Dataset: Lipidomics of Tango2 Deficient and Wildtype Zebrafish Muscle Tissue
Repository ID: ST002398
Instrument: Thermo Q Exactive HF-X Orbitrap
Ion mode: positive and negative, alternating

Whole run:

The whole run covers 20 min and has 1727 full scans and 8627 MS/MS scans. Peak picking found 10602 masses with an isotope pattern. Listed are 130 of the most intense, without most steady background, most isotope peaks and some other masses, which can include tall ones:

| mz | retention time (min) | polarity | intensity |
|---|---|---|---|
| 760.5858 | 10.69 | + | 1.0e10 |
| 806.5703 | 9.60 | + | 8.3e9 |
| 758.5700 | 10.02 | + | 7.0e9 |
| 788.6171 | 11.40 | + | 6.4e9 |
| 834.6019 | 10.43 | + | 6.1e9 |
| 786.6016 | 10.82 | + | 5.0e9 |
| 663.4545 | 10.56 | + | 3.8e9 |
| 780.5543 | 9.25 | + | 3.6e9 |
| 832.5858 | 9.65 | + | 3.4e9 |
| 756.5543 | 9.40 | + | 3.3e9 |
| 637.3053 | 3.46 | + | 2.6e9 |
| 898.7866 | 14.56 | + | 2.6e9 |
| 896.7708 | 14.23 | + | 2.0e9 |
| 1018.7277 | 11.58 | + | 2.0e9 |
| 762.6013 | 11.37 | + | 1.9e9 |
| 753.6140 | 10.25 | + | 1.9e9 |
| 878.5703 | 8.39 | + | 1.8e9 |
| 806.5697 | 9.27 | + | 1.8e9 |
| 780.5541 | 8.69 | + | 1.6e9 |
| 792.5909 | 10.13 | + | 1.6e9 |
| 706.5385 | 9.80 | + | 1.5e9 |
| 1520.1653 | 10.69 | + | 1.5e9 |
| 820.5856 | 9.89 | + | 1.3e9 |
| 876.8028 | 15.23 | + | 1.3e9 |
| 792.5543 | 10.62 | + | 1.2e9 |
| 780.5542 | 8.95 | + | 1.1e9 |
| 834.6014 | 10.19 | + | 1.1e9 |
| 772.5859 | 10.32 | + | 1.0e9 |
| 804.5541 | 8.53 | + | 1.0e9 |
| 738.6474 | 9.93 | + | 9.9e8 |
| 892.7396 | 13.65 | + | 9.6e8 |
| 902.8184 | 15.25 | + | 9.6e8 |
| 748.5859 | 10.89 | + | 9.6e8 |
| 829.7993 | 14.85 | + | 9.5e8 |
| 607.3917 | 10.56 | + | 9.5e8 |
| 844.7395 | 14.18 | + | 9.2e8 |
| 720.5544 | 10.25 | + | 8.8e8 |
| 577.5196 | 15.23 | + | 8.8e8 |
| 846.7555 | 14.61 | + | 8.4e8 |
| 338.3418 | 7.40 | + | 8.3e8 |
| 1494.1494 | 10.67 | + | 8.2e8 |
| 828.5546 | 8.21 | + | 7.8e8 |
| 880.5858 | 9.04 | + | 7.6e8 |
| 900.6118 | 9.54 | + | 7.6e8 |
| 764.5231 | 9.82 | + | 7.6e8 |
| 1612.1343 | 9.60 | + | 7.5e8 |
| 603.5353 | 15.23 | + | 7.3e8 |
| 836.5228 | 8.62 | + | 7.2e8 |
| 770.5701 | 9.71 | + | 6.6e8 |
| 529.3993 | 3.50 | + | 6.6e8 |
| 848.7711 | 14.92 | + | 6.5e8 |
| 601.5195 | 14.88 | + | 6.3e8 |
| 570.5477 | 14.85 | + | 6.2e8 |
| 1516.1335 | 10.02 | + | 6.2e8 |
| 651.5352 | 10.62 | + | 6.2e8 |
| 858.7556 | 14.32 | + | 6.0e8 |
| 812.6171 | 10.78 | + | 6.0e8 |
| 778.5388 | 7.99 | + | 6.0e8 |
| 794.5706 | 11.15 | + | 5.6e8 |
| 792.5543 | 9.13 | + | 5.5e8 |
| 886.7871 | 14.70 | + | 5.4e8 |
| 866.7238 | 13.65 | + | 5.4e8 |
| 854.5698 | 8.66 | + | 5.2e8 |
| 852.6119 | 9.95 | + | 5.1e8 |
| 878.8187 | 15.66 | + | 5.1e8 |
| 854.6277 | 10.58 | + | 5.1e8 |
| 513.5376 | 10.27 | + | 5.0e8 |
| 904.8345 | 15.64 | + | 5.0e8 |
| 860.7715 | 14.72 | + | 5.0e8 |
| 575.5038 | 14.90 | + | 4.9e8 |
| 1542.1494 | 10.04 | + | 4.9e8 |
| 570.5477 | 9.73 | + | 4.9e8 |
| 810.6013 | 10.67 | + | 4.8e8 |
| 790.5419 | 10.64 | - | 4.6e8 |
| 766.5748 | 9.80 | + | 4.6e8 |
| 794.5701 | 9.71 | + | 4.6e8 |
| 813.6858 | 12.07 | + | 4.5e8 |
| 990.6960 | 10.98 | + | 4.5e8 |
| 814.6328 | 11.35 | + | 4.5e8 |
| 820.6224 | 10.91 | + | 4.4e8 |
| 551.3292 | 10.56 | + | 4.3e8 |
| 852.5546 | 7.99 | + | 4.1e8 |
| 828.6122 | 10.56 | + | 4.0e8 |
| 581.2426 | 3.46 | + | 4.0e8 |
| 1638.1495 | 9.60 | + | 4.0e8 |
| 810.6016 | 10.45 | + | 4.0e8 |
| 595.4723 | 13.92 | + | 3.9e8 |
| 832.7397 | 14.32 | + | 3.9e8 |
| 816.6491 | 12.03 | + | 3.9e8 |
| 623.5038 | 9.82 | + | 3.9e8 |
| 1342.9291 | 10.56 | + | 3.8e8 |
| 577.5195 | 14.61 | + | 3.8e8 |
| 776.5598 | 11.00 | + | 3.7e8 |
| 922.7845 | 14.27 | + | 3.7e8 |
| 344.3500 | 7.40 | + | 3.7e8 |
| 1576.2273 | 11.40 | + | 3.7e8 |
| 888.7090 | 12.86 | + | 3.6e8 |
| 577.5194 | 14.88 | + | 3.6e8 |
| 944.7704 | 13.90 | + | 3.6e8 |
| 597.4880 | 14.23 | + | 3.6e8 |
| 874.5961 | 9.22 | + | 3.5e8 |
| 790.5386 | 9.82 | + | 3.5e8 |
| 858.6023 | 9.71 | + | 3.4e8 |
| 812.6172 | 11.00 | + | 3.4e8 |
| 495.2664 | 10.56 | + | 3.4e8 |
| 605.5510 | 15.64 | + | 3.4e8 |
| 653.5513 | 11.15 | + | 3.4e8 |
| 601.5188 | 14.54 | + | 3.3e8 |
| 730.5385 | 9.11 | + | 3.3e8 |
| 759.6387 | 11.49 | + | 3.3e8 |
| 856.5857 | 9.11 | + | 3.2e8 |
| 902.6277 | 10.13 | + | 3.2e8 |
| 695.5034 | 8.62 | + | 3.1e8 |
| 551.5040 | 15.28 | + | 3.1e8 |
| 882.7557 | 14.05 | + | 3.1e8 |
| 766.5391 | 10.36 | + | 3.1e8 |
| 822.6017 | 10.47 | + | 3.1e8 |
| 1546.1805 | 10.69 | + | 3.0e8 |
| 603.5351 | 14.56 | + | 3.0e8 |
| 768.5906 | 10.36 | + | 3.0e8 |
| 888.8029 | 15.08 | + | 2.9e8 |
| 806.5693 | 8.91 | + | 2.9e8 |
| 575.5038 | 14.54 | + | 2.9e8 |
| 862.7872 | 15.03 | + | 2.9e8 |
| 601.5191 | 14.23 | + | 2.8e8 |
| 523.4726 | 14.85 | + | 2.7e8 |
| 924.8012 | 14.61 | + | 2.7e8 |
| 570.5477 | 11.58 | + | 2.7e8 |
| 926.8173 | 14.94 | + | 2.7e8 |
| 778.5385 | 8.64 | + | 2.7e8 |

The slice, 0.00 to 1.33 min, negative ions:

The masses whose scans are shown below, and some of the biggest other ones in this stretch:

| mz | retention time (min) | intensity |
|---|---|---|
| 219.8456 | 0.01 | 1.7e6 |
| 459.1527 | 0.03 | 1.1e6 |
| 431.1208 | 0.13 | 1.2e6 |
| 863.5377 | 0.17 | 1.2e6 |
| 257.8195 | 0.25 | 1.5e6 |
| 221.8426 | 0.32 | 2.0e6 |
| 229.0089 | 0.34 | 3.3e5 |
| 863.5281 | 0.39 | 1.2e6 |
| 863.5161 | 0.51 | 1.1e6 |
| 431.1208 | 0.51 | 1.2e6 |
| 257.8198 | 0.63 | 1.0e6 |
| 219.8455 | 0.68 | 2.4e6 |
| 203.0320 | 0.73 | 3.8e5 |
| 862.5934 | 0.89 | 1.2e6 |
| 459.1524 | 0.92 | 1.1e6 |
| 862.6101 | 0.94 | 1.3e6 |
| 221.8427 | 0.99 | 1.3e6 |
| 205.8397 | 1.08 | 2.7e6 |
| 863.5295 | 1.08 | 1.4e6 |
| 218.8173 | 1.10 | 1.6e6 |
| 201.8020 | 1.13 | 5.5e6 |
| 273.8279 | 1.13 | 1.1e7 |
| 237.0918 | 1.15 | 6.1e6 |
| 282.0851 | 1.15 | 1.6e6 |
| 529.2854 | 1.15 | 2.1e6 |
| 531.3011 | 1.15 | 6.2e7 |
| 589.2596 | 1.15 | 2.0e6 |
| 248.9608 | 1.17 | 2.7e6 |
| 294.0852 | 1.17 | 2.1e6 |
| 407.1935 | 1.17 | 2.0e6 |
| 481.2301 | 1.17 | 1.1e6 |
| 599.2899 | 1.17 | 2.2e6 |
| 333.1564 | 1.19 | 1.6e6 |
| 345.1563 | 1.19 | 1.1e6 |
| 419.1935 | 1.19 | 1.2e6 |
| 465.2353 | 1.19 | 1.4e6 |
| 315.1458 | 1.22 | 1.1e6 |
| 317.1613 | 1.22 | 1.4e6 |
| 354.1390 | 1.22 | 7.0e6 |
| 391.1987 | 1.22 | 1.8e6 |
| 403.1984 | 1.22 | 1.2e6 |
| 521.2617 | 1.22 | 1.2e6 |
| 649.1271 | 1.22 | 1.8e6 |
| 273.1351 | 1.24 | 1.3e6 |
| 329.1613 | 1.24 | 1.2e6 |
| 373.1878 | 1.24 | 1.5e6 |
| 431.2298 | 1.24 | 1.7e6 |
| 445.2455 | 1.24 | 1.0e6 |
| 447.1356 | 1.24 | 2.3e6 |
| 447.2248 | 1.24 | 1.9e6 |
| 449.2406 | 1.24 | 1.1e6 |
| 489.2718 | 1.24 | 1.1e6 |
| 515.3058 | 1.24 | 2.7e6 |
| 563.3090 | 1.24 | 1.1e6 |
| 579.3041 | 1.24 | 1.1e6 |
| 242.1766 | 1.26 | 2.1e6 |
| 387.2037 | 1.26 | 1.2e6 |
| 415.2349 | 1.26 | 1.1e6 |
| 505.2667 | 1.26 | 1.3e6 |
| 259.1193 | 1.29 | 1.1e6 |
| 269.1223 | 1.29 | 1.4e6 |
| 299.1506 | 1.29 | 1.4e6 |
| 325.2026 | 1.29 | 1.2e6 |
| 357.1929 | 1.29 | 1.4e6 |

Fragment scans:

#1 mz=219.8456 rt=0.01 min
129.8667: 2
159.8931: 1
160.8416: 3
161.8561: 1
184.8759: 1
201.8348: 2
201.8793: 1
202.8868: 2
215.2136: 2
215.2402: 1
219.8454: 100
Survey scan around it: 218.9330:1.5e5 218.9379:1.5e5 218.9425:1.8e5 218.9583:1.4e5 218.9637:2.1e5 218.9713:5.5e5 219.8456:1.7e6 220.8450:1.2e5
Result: Likely inorganic or metal-containing ion.

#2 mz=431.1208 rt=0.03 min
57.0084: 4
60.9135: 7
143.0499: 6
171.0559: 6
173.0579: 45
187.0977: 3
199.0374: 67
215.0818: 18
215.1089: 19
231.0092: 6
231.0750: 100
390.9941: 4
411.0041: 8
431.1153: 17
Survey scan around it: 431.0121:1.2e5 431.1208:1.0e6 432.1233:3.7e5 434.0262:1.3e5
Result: Ranked ion formulas (unconfirmed): C19H19N4O8- 0.33.

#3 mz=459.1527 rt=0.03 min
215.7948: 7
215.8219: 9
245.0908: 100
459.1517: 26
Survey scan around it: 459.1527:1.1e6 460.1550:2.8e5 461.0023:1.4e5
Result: Ranked ion formulas (unconfirmed): C21H23N4O8- 0.25.

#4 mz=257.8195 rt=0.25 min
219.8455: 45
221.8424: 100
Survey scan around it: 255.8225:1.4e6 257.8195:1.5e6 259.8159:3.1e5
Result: Likely inorganic or metal-containing ion. This scan alone may not settle the call.

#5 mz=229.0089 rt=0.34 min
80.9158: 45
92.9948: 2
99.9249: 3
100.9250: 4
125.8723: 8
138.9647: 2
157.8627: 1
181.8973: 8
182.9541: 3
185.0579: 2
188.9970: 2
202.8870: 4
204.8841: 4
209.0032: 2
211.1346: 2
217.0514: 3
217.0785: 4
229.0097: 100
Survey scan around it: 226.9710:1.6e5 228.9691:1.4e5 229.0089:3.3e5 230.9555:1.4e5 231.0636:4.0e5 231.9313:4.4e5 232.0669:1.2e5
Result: Likely inorganic or metal-containing ion.

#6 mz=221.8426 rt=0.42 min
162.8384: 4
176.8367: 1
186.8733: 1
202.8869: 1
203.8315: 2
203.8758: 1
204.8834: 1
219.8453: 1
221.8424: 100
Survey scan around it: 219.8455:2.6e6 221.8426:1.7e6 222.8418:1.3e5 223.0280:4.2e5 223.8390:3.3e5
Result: Likely inorganic or metal-containing ion.

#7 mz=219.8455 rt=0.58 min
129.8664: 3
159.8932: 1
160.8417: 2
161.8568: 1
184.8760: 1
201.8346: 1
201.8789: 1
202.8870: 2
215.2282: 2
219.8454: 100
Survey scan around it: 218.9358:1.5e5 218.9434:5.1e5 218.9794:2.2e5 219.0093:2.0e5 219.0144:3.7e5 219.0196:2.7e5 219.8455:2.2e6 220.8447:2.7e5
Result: Likely inorganic or metal-containing ion.

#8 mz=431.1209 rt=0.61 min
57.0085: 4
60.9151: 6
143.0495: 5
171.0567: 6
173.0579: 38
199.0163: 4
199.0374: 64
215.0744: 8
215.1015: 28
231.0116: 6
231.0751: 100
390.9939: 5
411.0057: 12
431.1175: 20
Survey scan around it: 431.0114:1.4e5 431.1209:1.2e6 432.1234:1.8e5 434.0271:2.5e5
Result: Ranked ion formulas (unconfirmed): C19H19N4O8- 0.29.

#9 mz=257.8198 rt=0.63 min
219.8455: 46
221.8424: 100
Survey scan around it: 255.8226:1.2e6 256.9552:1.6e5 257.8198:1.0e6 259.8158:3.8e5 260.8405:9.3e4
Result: Likely inorganic or metal-containing ion.

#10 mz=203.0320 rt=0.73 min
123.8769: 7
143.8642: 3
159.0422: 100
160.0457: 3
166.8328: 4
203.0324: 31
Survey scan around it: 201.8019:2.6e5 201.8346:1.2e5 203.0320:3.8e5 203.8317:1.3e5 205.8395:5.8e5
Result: Losses from the precursor: CO2 to 159.0422. Ranked ion formulas (unconfirmed): C6H7N2O6- 0.20.

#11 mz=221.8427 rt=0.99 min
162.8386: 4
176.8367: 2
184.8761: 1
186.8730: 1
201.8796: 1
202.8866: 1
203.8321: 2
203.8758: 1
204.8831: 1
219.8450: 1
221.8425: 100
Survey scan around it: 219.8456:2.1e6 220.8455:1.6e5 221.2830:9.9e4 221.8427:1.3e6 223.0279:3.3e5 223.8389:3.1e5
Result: Likely inorganic or metal-containing ion.

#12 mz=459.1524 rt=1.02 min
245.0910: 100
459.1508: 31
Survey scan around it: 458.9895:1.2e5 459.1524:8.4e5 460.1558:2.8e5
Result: Ranked ion formulas (unconfirmed): C21H23N4O8- 0.19.

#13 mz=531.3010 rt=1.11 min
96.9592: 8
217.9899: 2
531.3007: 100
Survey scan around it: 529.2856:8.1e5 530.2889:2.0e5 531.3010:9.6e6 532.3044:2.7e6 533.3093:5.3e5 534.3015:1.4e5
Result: Ion formula probably C27H47O8S-. This scan alone may not settle the call.

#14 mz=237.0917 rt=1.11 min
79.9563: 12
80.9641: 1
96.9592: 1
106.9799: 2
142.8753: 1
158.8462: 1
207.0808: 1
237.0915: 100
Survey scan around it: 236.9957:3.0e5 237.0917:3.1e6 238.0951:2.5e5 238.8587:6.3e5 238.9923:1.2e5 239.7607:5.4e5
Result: Composition C8H17N2O4S-; not identified further. This scan alone may not settle the call.

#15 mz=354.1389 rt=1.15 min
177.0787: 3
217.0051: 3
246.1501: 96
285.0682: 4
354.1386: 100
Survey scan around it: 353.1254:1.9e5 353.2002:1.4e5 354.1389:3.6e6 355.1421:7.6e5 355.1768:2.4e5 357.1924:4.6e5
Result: Ranked ion formulas (unconfirmed): C19H21N3O2P- 0.22.

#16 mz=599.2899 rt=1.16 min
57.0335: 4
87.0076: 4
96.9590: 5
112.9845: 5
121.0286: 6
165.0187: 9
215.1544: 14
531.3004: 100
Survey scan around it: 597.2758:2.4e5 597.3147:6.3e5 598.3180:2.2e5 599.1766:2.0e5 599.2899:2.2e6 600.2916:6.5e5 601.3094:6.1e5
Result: Ion formula probably C28H48NaO10S-. This ion alone may not settle the call.
Fragment ions:
- 121.0286: C5H6NaO2-

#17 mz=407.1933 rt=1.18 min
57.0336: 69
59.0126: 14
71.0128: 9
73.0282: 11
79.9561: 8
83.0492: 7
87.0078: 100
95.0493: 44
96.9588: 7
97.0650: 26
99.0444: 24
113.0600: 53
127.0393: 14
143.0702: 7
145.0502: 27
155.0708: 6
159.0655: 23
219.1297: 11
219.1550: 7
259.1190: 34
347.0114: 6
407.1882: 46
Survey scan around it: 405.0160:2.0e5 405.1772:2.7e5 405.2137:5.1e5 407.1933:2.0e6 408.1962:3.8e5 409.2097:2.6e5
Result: Ion formula probably C18H31O10-. The call may need more than this one scan.

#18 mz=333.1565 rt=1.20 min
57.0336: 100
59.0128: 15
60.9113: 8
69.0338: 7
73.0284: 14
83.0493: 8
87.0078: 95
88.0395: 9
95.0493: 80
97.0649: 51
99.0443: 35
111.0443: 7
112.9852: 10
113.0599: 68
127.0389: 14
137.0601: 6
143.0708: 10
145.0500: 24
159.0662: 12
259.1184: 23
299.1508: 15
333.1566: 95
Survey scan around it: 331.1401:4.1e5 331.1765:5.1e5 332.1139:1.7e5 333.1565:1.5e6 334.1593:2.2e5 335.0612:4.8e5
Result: Ion formula probably C15H25O8-. The call may need more than this one scan.

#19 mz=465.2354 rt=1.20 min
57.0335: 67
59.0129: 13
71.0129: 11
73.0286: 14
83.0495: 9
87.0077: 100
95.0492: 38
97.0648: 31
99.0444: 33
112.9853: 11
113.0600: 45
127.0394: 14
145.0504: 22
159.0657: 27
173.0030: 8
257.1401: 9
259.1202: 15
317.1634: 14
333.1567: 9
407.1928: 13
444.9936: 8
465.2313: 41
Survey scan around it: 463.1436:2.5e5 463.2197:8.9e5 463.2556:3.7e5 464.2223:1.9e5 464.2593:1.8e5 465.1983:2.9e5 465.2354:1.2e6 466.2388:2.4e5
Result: Ranked ion formulas (unconfirmed): C22H33N4O7- 0.10.

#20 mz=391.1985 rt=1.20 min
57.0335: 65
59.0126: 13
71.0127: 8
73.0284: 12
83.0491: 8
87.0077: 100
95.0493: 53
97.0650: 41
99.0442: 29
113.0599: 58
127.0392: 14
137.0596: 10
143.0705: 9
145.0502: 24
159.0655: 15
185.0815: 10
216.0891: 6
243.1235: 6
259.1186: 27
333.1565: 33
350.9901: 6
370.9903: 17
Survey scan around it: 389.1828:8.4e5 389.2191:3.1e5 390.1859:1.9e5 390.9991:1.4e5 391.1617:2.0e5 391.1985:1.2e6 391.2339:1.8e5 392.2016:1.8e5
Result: Ranked ion formulas (unconfirmed): C19H27N4O5- 0.21.

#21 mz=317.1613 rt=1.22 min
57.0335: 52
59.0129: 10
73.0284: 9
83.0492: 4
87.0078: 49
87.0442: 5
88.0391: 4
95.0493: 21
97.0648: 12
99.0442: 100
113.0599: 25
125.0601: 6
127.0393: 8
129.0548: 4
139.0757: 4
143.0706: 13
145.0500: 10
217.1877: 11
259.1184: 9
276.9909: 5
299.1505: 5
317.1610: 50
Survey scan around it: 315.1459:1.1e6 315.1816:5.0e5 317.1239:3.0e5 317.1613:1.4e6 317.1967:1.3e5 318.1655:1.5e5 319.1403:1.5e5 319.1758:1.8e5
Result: Ion formula probably C15H25O7-. The call may need more than this one scan.

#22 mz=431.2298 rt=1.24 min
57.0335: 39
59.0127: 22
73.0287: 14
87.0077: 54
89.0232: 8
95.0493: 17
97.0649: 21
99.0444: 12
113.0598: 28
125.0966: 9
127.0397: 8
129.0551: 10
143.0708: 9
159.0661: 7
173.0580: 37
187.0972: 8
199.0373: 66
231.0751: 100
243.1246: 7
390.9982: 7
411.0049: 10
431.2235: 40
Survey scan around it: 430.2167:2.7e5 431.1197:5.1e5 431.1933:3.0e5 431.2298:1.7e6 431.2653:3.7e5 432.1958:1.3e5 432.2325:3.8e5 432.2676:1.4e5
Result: Ion formula probably C21H35O9-. The call may need more than this one scan.

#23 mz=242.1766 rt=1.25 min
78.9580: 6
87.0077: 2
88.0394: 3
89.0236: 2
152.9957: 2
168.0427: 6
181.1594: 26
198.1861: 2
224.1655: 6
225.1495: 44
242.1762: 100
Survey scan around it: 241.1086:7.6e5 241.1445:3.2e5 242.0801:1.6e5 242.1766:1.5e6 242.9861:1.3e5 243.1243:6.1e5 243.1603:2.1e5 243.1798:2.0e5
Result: C13H24NO3-; most likely C13H25NO3 as [M-H]-. No structure assigned. Class: Fatty Acyls. This scan alone may not settle the call.
Structure candidates for C13H25NO3 [M-H]-, most likely first:
- 13-amino-13-oxotridecanoic acid, NC(=O)CCCCCCCCCCCC(=O)O (in silico), p=15%
- other, p=85%
Fragment ions:
- 242.1762: C13H24NO3- precursor
- 225.1495: C13H21O3-
- 224.1655: C13H22NO2-

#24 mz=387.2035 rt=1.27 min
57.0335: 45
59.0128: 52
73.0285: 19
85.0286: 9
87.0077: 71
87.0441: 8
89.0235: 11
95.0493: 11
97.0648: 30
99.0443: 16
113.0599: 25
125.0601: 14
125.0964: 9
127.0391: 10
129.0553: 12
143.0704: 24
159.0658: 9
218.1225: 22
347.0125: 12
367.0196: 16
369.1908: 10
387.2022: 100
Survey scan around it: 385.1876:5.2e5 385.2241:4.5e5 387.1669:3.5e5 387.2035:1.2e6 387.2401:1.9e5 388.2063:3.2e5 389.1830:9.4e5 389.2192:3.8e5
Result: Ion formula probably C19H31O8-. The call may need more than this one scan.

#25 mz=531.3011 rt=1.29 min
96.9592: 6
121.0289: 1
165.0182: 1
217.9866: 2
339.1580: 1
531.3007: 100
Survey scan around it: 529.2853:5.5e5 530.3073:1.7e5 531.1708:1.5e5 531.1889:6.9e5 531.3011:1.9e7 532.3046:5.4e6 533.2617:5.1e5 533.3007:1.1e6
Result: Ion formula probably C27H47O8S-.

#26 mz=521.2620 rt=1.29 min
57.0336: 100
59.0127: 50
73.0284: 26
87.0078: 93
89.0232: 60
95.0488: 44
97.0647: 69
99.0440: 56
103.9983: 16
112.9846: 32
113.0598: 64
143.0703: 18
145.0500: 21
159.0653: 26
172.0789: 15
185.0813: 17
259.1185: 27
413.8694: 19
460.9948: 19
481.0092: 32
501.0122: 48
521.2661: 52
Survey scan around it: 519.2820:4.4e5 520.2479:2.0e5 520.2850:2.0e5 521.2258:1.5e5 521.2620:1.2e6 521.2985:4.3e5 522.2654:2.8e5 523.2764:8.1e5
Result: Ranked ion formulas (unconfirmed): C25H37N4O8- 0.09.

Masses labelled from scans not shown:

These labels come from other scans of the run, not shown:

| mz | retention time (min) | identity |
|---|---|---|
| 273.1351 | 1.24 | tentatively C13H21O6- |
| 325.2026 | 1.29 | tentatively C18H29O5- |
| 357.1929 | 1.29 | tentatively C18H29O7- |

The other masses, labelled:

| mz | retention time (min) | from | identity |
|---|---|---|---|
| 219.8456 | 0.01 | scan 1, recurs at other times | probably an inorganic or metal-containing ion (perhaps background, or a peak's tail) |
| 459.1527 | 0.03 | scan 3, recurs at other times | unknown (perhaps background, or a peak's tail) |
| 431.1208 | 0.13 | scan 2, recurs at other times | unknown (perhaps background, or a peak's tail) |
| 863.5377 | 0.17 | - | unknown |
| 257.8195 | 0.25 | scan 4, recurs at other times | probably an inorganic or metal-containing ion (perhaps background, or a peak's tail) |
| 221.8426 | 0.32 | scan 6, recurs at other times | probably an inorganic or metal-containing ion (perhaps background, or a peak's tail) |
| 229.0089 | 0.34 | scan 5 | probably an inorganic or metal-containing ion |
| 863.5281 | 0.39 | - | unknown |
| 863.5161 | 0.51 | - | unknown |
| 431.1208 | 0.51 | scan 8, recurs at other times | unknown (perhaps background, or a peak's tail) |
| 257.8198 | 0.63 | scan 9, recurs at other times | probably an inorganic or metal-containing ion (perhaps background, or a peak's tail) |
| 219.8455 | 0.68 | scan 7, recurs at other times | probably an inorganic or metal-containing ion (perhaps background, or a peak's tail) |
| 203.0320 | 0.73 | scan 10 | unknown |
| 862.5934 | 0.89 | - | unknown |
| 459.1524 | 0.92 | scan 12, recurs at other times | unknown (perhaps background, or a peak's tail) |
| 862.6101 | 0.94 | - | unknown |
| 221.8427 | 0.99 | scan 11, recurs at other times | probably an inorganic or metal-containing ion (perhaps background, or a peak's tail) |
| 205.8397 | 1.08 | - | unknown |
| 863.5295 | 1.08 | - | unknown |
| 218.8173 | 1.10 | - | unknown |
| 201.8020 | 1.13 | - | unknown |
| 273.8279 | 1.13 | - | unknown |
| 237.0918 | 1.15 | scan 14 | probably C8H17N2O4S- |
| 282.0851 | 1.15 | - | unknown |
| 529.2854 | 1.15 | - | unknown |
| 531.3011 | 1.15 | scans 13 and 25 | tentatively C27H47O8S- |
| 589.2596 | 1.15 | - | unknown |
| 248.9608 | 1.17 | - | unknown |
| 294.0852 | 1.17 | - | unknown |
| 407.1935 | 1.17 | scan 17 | tentatively C18H31O10- |
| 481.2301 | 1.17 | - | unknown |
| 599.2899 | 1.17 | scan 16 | tentatively C28H48NaO10S- |
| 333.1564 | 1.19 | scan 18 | tentatively C15H25O8- |
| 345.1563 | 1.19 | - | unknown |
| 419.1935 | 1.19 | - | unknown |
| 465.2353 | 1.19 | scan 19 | unknown |
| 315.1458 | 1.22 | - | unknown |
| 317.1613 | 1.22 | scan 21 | tentatively C15H25O7- |
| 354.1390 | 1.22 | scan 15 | unknown |
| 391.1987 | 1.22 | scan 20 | unknown |
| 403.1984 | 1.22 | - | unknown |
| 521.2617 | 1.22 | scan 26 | unknown |
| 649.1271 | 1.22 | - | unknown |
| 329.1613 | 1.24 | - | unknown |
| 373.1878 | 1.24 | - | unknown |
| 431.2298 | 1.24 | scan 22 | tentatively C21H35O9- |
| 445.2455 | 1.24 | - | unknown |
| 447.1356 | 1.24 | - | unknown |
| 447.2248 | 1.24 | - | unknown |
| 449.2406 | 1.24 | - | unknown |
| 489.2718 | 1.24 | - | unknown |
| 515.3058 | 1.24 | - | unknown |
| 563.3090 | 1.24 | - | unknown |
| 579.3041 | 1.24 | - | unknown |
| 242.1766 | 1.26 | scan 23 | probably C13H25NO3 [M-H]- |
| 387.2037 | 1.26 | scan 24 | tentatively C19H31O8- |
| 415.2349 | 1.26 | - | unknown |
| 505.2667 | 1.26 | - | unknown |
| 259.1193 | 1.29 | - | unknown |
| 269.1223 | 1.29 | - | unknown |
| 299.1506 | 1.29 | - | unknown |